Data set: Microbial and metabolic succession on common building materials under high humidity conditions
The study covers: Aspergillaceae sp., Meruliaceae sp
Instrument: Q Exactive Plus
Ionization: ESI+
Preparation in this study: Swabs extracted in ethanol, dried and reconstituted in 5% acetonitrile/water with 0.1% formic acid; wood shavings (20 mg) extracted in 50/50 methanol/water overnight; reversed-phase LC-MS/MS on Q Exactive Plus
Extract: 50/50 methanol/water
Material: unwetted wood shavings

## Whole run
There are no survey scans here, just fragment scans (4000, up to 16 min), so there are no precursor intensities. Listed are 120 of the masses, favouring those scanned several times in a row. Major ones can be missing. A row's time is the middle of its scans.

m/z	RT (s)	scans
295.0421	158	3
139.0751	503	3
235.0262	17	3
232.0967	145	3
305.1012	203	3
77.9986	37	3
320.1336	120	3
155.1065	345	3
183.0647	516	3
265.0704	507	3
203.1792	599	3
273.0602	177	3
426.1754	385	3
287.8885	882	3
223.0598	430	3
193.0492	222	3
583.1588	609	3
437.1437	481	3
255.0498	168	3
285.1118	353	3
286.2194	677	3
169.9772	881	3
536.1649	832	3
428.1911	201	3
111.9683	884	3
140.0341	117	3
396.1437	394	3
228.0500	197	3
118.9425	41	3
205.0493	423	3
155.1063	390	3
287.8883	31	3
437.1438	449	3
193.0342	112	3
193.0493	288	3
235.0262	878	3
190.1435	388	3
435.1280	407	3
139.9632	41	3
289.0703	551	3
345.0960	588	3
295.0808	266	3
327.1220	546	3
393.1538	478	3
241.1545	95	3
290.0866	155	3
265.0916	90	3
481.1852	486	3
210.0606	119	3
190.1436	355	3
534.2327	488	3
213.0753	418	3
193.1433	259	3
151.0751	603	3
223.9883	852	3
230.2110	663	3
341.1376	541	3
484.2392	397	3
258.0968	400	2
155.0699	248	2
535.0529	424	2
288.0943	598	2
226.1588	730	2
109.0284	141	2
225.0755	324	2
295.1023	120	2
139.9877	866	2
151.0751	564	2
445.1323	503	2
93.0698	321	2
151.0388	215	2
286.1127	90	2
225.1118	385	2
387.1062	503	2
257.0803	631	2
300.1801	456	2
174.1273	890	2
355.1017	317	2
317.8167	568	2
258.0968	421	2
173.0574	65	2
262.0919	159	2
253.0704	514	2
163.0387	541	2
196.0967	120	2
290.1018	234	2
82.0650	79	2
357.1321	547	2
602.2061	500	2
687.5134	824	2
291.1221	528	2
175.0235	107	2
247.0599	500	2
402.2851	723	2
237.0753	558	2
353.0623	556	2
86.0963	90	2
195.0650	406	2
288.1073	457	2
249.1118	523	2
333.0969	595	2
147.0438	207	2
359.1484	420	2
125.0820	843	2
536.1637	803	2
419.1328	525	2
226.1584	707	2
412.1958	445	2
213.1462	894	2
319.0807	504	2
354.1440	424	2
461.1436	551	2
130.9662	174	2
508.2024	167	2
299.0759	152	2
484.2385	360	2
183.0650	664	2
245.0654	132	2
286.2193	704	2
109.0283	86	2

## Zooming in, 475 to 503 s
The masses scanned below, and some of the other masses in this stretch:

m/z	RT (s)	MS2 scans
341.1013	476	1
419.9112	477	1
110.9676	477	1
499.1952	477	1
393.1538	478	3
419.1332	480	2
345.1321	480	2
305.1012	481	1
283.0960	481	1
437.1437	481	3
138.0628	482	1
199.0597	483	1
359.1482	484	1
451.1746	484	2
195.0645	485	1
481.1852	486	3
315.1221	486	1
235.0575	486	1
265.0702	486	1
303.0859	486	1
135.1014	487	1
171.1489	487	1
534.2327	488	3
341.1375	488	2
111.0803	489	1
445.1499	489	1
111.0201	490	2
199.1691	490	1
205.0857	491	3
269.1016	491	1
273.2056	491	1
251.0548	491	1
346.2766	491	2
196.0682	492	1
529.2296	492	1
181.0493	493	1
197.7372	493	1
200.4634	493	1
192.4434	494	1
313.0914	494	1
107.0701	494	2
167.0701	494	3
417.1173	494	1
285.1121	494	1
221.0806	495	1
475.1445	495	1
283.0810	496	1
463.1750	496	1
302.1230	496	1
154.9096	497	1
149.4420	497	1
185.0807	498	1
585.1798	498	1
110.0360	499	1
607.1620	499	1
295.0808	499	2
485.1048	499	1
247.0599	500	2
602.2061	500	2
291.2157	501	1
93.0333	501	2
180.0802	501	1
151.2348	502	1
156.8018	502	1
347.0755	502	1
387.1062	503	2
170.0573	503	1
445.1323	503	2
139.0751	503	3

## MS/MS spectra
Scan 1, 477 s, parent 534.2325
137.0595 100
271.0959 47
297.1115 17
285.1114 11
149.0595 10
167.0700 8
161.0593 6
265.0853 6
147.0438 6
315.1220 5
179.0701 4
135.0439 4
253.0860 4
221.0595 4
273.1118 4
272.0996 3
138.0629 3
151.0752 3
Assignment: C27H36NO10+; most likely C27H32O10 as [M+NH4]+. No structure assigned. Likely class: Dibenzylbutane lignans.
Peak formulas, by exact mass: m/z 135.0439 C8H7O2+ | m/z 137.0595 C8H9O2+ | m/z 147.0438 C9H7O2+ | m/z 149.0595 C9H9O2+ | m/z 161.0593 C10H9O2+ | m/z 167.0700 C9H11O3+ | m/z 179.0701 C10H11O3+ | m/z 265.0853 C17H13O3+ | m/z 271.0959 C16H15O4+ | m/z 285.1114 C17H17O4+ | m/z 297.1115 C18H17O4+ | m/z 315.1220 C18H19O5+
Chance of each structure for C27H32O10 [M+NH4]+: COc1cc(C(O)C(CO)Oc2ccc(C(O)C(CO)c3ccc(O)c(OC)c3)cc2OC)ccc1O (44%) | COc1cc(C(O)C(CO)Oc2ccc(C(O)C(CO)Oc3ccccc3OC)cc2OC)ccc1O (6%) | not listed (50%)

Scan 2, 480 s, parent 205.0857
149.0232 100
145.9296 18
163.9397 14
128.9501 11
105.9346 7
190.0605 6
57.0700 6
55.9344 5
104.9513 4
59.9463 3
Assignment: Composition C12H13O3+; not identified further.
Peak formulas, by exact mass: m/z 57.0700 C4H9+ | m/z 149.0232 C8H5O3+ loss of C4H8

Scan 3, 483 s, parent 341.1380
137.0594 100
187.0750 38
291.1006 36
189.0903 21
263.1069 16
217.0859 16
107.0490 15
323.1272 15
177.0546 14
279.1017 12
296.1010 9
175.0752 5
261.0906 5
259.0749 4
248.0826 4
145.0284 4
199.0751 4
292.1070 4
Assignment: Composition C20H21O5+; not identified further.
Peak formulas, by exact mass: m/z 107.0490 C7H7O+ | m/z 137.0594 C8H9O2+ | m/z 175.0752 C11H11O2+ | m/z 177.0546 C10H9O3+ | m/z 187.0750 C12H11O2+ | m/z 189.0903 C12H13O2+ | m/z 217.0859 C13H13O3+ | m/z 259.0749 C18H11O2+ | m/z 261.0906 C18H13O2+ | m/z 263.1069 C18H15O2+ loss of C2H6O3 | m/z 279.1017 C18H15O3+ loss of C2H6O2 | m/z 291.1006 C19H15O3+ | m/z 323.1272 C20H19O4+ loss of H2O

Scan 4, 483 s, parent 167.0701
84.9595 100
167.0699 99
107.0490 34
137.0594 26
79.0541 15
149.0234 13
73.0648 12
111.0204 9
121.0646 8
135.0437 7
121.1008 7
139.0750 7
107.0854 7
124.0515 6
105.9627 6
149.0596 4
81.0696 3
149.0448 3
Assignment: C9H11O3+; most likely C9H10O3 as [M+H]+. No structure assigned.

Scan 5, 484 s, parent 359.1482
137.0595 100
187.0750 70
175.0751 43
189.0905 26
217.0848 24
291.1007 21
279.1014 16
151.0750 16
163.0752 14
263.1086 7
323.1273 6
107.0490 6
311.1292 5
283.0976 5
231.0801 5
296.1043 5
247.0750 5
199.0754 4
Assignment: [M+H]+ of C20H22O6; a weak lead is pinoresinol, COc1cc(C2OCC3C(c4ccc(O)c(OC)c4)OCC23)ccc1O or something close to it.
Peak formulas, by exact mass: m/z 107.0490 C7H7O+ | m/z 137.0595 C8H9O2+ | m/z 151.0750 C9H11O2+ | m/z 163.0752 C10H11O2+ | m/z 175.0751 C11H11O2+ | m/z 187.0750 C12H11O2+ | m/z 189.0905 C12H13O2+ | m/z 199.0754 C13H11O2+ | m/z 217.0848 C13H13O3+ | m/z 231.0801 C17H11O+ | m/z 247.0750 C17H11O2+ | m/z 279.1014 C18H15O3+ | m/z 291.1007 C19H15O3+ | m/z 323.1273 C20H19O4+ loss of 2 H2O
Chance of each structure for C20H22O6 [M+H]+: pinoresinol, COc1cc(C2OCC3C(c4ccc(O)c(OC)c4)OCC23)ccc1O (24%) | COc1cc(C2c3cc(O)c(OC)cc3CC3C(O)OCC23)ccc1O (8%) | COc1ccc(C2OCC3C(c4ccc(OC)c(O)c4)OCC23)cc1O (4%) | COc1ccc(C2OCC3C(c4ccc(O)c(OC)c4)OCC23)cc1O (4%) | not listed (60%)

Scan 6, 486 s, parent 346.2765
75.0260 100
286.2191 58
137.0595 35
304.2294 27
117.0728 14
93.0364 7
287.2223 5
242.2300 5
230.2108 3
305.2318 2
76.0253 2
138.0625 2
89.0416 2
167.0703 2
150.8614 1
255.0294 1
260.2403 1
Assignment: Tentative formulas, best first: C19H40NO2S+ 0.39. Precursor loses C3H6 to 304.2294.

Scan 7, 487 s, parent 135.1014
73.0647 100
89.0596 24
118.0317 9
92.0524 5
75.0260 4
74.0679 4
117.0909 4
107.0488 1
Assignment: [M+H]+ of C6H14O3, probably 2-(2-Ethoxyethoxy)ethanol, CCOCCOCCO.
Peak formulas, by exact mass: m/z 73.0647 C4H9O+ from *CCOCC | m/z 89.0596 C4H9O2+ loss of C2H6O
Chance of each structure for C6H14O3 [M+H]+: 2-(2-Ethoxyethoxy)ethanol, CCOCCOCCO (80%) | not listed (20%)

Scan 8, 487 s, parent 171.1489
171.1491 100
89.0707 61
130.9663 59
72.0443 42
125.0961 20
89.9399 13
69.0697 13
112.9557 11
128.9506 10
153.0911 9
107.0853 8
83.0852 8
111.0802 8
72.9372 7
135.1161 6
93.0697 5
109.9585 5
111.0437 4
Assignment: [M+H]+ of C9H18N2O; a weak lead is 3-Cyclohexyl-1,1-dimethylurea, CN(C)C(=O)NC1CCCCC1 or something close to it.
Peak formulas, by exact mass: m/z 69.0697 C5H9+ | m/z 72.0443 C3H6NO+ loss of C6H13N | m/z 83.0852 C6H11+ loss of C3H8N2O | m/z 89.0707 C3H9N2O+ loss of C6H10 | m/z 93.0697 C7H9+ | m/z 107.0853 C8H11+ | m/z 111.0802 C7H11O+ loss of C2H8N2 | m/z 125.0961 C8H13O+ loss of CH6N2 | m/z 171.1491 C9H19N2O+ precursor
Chance of each structure for C9H18N2O [M+H]+: 3-Cyclohexyl-1,1-dimethylurea, CN(C)C(=O)NC1CCCCC1 (42%) | not listed (58%)

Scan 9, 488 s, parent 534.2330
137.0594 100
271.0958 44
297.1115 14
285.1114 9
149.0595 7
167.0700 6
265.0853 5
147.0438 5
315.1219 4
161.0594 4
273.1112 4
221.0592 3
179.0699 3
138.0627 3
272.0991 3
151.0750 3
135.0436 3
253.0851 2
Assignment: C27H36NO10+; most likely C27H32O10 as [M+NH4]+. No structure assigned. Likely class: Dibenzylbutane lignans.
Peak formulas, by exact mass: m/z 137.0594 C8H9O2+ | m/z 147.0438 C9H7O2+ | m/z 149.0595 C9H9O2+ | m/z 161.0594 C10H9O2+ | m/z 167.0700 C9H11O3+ | m/z 265.0853 C17H13O3+ | m/z 271.0958 C16H15O4+ | m/z 273.1112 C16H17O4+ | m/z 285.1114 C17H17O4+ | m/z 297.1115 C18H17O4+ | m/z 315.1219 C18H19O5+
Chance of each structure for C27H32O10 [M+NH4]+: COc1cc(C(O)C(CO)Oc2ccc(C(O)C(CO)c3ccc(O)c(OC)c3)cc2OC)ccc1O (44%) | COc1cc(C(O)C(CO)Oc2ccc(C(O)C(CO)Oc3ccccc3OC)cc2OC)ccc1O (6%) | not listed (50%)

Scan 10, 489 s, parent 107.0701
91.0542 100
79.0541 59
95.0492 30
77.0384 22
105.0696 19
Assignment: Composition C4H11O3+; not identified further. A better scan would help confirm this.

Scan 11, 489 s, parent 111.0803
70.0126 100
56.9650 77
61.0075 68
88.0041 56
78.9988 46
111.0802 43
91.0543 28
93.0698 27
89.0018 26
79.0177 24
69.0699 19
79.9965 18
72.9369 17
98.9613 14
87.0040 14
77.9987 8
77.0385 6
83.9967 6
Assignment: C7H11O+; most likely C7H10O as [M+H]+. No structure assigned. Some main peaks are unassigned, so the spectrum may be mixed.

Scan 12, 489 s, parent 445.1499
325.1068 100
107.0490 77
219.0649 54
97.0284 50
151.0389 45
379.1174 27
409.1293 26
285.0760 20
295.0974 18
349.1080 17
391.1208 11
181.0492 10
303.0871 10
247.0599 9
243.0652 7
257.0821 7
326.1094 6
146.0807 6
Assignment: Tentative formulas, best first: C24H21N4O5+ 0.30. Precursor loses 2 H2O to 409.1293. Small ions: 146.0807 C6H12NO3+, 107.0490 C7H7O+, 97.0284 C5H5O2+.

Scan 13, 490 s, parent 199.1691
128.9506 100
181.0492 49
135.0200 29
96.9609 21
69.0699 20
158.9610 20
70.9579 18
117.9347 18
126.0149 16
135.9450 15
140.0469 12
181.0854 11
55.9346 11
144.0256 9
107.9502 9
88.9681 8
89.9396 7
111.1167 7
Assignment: C12H23O2+; most likely C12H22O2 as [M+H]+. No structure assigned. Some main peaks are unassigned, so the spectrum may be mixed.

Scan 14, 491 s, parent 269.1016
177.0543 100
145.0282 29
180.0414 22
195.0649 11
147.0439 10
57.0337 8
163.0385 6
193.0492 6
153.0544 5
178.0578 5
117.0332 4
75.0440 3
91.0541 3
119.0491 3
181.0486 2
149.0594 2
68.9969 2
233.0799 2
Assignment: C13H17O6+; most likely C13H16O6 as [M+H]+. No structure assigned.
Peak formulas, by exact mass: m/z 57.0337 C3H5O+ | m/z 117.0332 C8H5O+ | m/z 145.0282 C9H5O2+ | m/z 147.0439 C9H7O2+ | m/z 153.0544 C8H9O3+ | m/z 163.0385 C9H7O3+ | m/z 177.0543 C10H9O3+ loss of C3H8O3 | m/z 180.0414 C9H8O4+• | m/z 193.0492 C10H9O4+ loss of C3H8O2 | m/z 195.0649 C10H11O4+ loss of C3H6O2
Chance of each structure for C13H16O6 [M+H]+: COc1cc(C=CC(=O)O)ccc1OCC(O)CO (14%) | not listed (86%)

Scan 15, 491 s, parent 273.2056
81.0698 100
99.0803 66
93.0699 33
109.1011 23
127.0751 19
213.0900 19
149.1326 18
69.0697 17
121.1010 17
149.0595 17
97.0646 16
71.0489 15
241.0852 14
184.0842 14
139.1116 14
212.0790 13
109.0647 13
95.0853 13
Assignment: C15H29O4+; most likely C15H28O4 as [M+H]+. No structure assigned.
Peak formulas, by exact mass: m/z 69.0697 C5H9+ | m/z 71.0489 C4H7O+ | m/z 81.0698 C6H9+ | m/z 93.0699 C7H9+ | m/z 95.0853 C7H11+ | m/z 97.0646 C6H9O+ | m/z 99.0803 C6H11O+ | m/z 109.0647 C7H9O+ | m/z 109.1011 C8H13+ | m/z 121.1010 C9H13+ | m/z 127.0751 C7H11O2+ | m/z 139.1116 C9H15O+ | m/z 149.1326 C11H17+

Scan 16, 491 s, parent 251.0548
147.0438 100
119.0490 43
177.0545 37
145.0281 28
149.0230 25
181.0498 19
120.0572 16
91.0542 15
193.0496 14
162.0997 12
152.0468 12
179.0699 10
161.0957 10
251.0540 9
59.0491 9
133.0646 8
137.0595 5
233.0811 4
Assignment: C12H11O6+; most likely C12H10O6 as [M+H]+. No structure assigned.
Peak formulas, by exact mass: m/z 91.0542 C7H7+ | m/z 119.0490 C8H7O+ | m/z 120.0572 C8H8O+• | m/z 133.0646 C9H9O+ | m/z 137.0595 C8H9O2+ | m/z 145.0281 C9H5O2+ | m/z 147.0438 C9H7O2+ | m/z 149.0230 C8H5O3+ | m/z 152.0468 C8H8O3+• | m/z 177.0545 C10H9O3+ loss of C2H2O3 | m/z 179.0699 C10H11O3+ loss of C2O3 | m/z 181.0498 C9H9O4+ loss of C3H2O2 | m/z 193.0496 C10H9O4+ loss of C2H2O2 | m/z 251.0540 C12H11O6+ precursor

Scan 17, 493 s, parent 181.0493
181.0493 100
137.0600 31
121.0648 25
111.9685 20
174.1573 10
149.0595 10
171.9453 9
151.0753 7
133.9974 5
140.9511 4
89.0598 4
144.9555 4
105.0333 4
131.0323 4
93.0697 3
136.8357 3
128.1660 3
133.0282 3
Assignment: Composition C9H9O4+; not identified further. May be an in-source fragment.

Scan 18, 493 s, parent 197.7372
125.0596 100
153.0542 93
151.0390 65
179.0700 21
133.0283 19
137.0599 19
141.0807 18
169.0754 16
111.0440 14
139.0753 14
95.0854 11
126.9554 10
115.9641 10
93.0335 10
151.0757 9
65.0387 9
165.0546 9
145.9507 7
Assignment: Unassigned.

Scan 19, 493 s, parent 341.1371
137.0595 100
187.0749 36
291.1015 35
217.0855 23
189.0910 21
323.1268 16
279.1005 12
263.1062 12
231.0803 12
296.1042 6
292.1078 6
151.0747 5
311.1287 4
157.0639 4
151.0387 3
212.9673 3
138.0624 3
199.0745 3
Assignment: Comes out with scan 5, and the two masses fit one molecule, C20H22O6, as [M+H]+ there and [M+H-H2O]+ here. The ion is then C20H21O5+.
Peak formulas, by exact mass: m/z 137.0595 C8H9O2+ | m/z 151.0747 C9H11O2+ | m/z 157.0639 C11H9O+ | m/z 187.0749 C12H11O2+ | m/z 189.0910 C12H13O2+ | m/z 217.0855 C13H13O3+ | m/z 231.0803 C17H11O+ | m/z 263.1062 C18H15O2+ loss of C2H6O3 | m/z 279.1005 C18H15O3+ loss of C2H6O2 | m/z 291.1015 C19H15O3+ | m/z 311.1287 C19H19O4+ loss of CH2O | m/z 323.1268 C20H19O4+ loss of H2O

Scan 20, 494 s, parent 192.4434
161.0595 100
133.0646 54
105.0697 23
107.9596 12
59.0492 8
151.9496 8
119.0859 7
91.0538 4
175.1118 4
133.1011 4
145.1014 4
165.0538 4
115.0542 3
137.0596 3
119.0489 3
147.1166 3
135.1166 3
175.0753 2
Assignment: Unassigned.

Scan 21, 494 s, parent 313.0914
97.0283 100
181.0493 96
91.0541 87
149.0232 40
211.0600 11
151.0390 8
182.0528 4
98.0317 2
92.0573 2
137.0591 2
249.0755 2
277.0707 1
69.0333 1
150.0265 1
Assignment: Ion formula probably C14H17O8+.
Peak formulas, by exact mass: m/z 91.0541 C7H7+ | m/z 97.0283 C5H5O2+ | m/z 149.0232 C8H5O3+ | m/z 151.0390 C8H7O3+ | m/z 181.0493 C9H9O4+ | m/z 211.0600 C10H11O5+

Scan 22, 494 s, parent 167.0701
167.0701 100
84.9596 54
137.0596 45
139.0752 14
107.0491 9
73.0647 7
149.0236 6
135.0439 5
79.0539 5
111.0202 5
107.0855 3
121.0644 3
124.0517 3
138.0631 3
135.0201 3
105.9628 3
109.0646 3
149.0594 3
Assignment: C9H11O3+; most likely C9H10O3 as [M+H]+. No structure assigned.
Peak formulas, by exact mass: m/z 79.0539 C6H7+ loss of C3H4O3 | m/z 107.0491 C7H7O+ loss of C2H4O2 | m/z 109.0646 C7H9O+ loss of C2H2O2 | m/z 121.0644 C8H9O+ loss of CH2O2 | m/z 135.0439 C8H7O2+ loss of CH4O | m/z 137.0596 C8H9O2+ loss of CH2O | m/z 139.0752 C8H11O2+ loss of CO | m/z 149.0594 C9H9O2+ loss of H2O | m/z 167.0701 C9H11O3+ precursor
Chance of each structure for C9H10O3 [M+H]+: COC(C(=O)O)c1ccccc1 (16%) | not listed (84%)

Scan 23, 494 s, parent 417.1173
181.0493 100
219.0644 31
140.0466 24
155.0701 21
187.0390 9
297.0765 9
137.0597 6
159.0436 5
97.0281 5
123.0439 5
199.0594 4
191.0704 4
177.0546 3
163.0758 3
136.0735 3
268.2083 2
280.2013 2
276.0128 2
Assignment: C21H21O9+; most likely C21H20O9 as [M+H]+. No structure assigned.
Peak formulas, by exact mass: m/z 97.0281 C5H5O2+ | m/z 123.0439 C7H7O2+ | m/z 137.0597 C8H9O2+ | m/z 140.0466 C7H8O3+• | m/z 155.0701 C8H11O3+ | m/z 159.0436 C10H7O2+ | m/z 181.0493 C9H9O4+ | m/z 187.0390 C11H7O3+ | m/z 191.0704 C11H11O3+ | m/z 199.0594 C9H11O5+ | m/z 219.0644 C12H11O4+ | m/z 297.0765 C17H13O5+

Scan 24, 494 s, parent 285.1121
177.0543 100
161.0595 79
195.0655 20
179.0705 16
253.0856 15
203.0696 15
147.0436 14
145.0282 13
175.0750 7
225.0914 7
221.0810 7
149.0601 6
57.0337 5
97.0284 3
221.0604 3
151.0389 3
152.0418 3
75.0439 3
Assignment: Composition C17H17O4+; not identified further.
Peak formulas, by exact mass: m/z 57.0337 C3H5O+ | m/z 145.0282 C9H5O2+ | m/z 147.0436 C9H7O2+ | m/z 149.0601 C9H9O2+ | m/z 161.0595 C10H9O2+ | m/z 175.0750 C11H11O2+ | m/z 177.0543 C10H9O3+ | m/z 179.0705 C10H11O3+ | m/z 195.0655 C10H11O4+ loss of C7H6 | m/z 203.0696 C12H11O3+ loss of C5H6O | m/z 221.0810 C12H13O4+ loss of C5H4 | m/z 225.0914 C15H13O2+ loss of C2H4O2 | m/z 253.0856 C16H13O3+ loss of CH4O

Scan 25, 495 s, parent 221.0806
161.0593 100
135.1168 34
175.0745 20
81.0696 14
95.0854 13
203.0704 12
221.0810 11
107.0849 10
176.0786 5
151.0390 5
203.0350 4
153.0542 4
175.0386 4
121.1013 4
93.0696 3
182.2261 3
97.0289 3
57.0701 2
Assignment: C12H13O4+; most likely C12H12O4 as [M+H]+. No structure assigned.
Peak formulas, by exact mass: m/z 81.0696 C6H9+ | m/z 107.0849 C8H11+ | m/z 151.0390 C8H7O3+ loss of C4H6O | m/z 153.0542 C8H9O3+ loss of C4H4O | m/z 161.0593 C10H9O2+ loss of C2H4O2 | m/z 175.0386 C10H7O3+ loss of C2H6O | m/z 175.0745 C11H11O2+ loss of CH2O2 | m/z 203.0704 C12H11O3+ loss of H2O | m/z 221.0810 C12H13O4+ precursor

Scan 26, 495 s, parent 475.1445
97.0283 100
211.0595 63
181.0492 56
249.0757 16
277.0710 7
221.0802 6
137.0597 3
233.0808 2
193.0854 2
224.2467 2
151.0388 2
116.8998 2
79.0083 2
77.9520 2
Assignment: Composition C20H27O13+; not identified further. Likely class: Tannins.
Peak formulas, by exact mass: m/z 97.0283 C5H5O2+ | m/z 181.0492 C9H9O4+ | m/z 211.0595 C10H11O5+ | m/z 221.0802 C12H13O4+ | m/z 249.0757 C13H13O5+ | m/z 277.0710 C14H13O6+

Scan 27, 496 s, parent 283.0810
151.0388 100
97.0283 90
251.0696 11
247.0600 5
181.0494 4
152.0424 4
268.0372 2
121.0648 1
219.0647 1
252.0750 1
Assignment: Composition C13H15O7+; not identified further.
Peak formulas, by exact mass: m/z 97.0283 C5H5O2+ | m/z 151.0388 C8H7O3+ | m/z 181.0494 C9H9O4+ | m/z 247.0600 C13H11O5+ loss of 2 H2O
Chance of each structure for C13H16O8 [M+H-H2O]+: COc1cc(C(=O)OCC2(O)COC(O)C2O)ccc1O (in silico) (12%) | not listed (88%)

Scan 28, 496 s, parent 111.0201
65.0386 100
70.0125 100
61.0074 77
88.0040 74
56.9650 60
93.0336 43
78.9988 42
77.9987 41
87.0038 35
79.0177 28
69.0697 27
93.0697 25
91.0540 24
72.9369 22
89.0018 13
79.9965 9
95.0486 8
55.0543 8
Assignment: No annotation.

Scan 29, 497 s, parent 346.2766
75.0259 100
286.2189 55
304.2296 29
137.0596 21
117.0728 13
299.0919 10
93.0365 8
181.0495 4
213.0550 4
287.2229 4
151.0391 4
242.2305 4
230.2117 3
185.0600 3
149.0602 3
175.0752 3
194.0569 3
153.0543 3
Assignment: Tentative formulas, best first: C19H40NO2S+ 0.63. If right, neutral C19H39NO2S, [M+H]+. Assuming C19H40NO2S+: fragment formulas: 304.2296 C16H34NO2S+, 286.2189 C16H32NOS+, 117.0728 C6H13S+, 93.0365 C3H9OS+, 75.0259 C3H7S+. Precursor loses C3H6 to 304.2296.

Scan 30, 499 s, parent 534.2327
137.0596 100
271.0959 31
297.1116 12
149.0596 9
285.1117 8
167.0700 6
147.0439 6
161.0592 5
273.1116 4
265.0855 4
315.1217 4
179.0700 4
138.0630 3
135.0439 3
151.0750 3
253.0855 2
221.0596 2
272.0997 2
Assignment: C27H36NO10+; most likely C27H32O10 as [M+NH4]+. No structure assigned. Likely class: Dibenzylbutane lignans.
Peak formulas, by exact mass: m/z 137.0596 C8H9O2+ | m/z 147.0439 C9H7O2+ | m/z 149.0596 C9H9O2+ | m/z 161.0592 C10H9O2+ | m/z 167.0700 C9H11O3+ | m/z 265.0855 C17H13O3+ | m/z 271.0959 C16H15O4+ | m/z 273.1116 C16H17O4+ | m/z 285.1117 C17H17O4+ | m/z 297.1116 C18H17O4+
Chance of each structure for C27H32O10 [M+NH4]+: COc1cc(C(O)C(CO)Oc2ccc(C(O)C(CO)c3ccc(O)c(OC)c3)cc2OC)ccc1O (44%) | COc1cc(C(O)C(CO)Oc2ccc(C(O)C(CO)Oc3ccccc3OC)cc2OC)ccc1O (6%) | not listed (50%)

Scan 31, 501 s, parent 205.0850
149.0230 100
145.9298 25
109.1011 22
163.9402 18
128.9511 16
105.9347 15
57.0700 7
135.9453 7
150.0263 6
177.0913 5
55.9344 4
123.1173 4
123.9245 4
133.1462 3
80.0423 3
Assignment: Composition C12H13O3+; not identified further.
Peak formulas, by exact mass: m/z 57.0700 C4H9+ | m/z 149.0230 C8H5O3+ loss of C4H8 | m/z 177.0913 C11H13O2+ loss of CO
Chance of each structure for C12H14O4 [M+H-H2O]+: Monobutyl phthalate, CCCCOC(=O)c1ccccc1C(=O)O (23%) | not listed (77%)

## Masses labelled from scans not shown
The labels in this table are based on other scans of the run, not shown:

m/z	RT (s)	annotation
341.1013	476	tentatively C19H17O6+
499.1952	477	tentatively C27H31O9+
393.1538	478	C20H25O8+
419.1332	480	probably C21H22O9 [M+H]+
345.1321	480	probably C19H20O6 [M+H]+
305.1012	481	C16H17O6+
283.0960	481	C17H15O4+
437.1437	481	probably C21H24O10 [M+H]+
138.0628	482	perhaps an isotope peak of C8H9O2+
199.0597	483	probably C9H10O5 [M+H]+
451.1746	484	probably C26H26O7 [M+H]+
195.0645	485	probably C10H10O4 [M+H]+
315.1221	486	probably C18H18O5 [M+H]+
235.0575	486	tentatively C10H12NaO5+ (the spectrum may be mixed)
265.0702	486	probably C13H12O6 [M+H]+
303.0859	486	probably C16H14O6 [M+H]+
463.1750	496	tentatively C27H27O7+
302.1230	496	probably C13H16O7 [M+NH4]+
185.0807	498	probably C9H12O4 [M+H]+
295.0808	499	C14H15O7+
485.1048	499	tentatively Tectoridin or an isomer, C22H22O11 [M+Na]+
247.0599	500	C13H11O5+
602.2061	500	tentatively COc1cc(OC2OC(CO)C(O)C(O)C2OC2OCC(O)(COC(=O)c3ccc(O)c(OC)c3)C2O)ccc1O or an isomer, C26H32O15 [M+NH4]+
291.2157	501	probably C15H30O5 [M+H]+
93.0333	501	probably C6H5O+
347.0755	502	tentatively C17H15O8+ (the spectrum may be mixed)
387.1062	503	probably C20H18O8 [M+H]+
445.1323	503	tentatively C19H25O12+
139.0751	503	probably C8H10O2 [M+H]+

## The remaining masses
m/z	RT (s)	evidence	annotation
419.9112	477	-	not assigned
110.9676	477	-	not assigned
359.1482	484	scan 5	tentatively pinoresinol or an isomer, C20H22O6 [M+H]+
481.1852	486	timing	probably [M+H-2H2O]+ of the molecule that gives 534.2327 (C27H32O10)
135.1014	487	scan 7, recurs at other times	likely 2-(2-Ethoxyethoxy)ethanol, C6H14O3 [M+H]+, usually a lab contaminant (perhaps background, or a peak's tail)
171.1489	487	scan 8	tentatively 3-Cyclohexyl-1,1-dimethylurea or an isomer, C9H18N2O [M+H]+
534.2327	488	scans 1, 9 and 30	probably C27H32O10 [M+NH4]+
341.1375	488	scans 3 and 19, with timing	probably [M+H-H2O]+ of the molecule that gives 359.1482 (tentatively pinoresinol or an isomer)
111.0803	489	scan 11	probably C7H10O [M+H]+ (the spectrum may be mixed)
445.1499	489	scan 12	not assigned
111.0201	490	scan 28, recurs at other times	not assigned (perhaps background, or a peak's tail)
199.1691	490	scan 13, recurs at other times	probably C12H22O2 [M+H]+ (the spectrum may be mixed) (perhaps background, or a peak's tail)
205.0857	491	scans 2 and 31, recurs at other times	C12H13O3+ (perhaps background, or a peak's tail)
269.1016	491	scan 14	probably C13H16O6 [M+H]+
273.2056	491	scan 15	probably C15H28O4 [M+H]+
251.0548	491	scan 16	probably C12H10O6 [M+H]+
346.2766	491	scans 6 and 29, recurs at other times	not assigned (perhaps background, or a peak's tail)
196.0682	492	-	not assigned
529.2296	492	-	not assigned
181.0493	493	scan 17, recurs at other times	probably C9H9O4+ (perhaps background, or a peak's tail)
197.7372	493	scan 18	not assigned
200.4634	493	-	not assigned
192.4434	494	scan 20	not assigned
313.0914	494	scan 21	tentatively C14H17O8+
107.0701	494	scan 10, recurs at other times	probably C4H11O3+ (perhaps background, or a peak's tail)
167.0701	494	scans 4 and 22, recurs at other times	probably C9H10O3 [M+H]+ (perhaps background, or a peak's tail)
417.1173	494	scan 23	probably C21H20O9 [M+H]+
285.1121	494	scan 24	C17H17O4+
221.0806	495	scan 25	probably C12H12O4 [M+H]+
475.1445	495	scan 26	C20H27O13+
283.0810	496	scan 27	C13H15O7+
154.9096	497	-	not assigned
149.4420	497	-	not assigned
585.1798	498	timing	probably [M+H]+ of the molecule that gives 602.2061 (C26H32O15)
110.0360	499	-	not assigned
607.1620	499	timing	probably [M+Na]+ of the molecule that gives 602.2061 (C26H32O15)
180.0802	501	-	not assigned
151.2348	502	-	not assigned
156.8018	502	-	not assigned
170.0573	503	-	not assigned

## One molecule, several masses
- At 484 s, 2 masses probably come from one molecule, tentatively pinoresinol or an isomer (C20H22O6): 359.1482 [M+H]+ and 341.1375 [M+H-H2O]+.
- At 488 s, 2 masses probably come from one molecule, C27H32O10: 534.2327 [M+NH4]+ and 481.1852 [M+H-2H2O]+.
- At 500 s, 3 masses probably come from one molecule, tentatively COc1cc(OC2OC(CO)C(O)C(O)C2OC2OCC(O)(COC(=O)c3ccc(O)c(OC)c3)C2O)ccc1O or an isomer (C26H32O15): 602.2061 [M+NH4]+, 585.1798 [M+H]+ and 607.1620 [M+Na]+.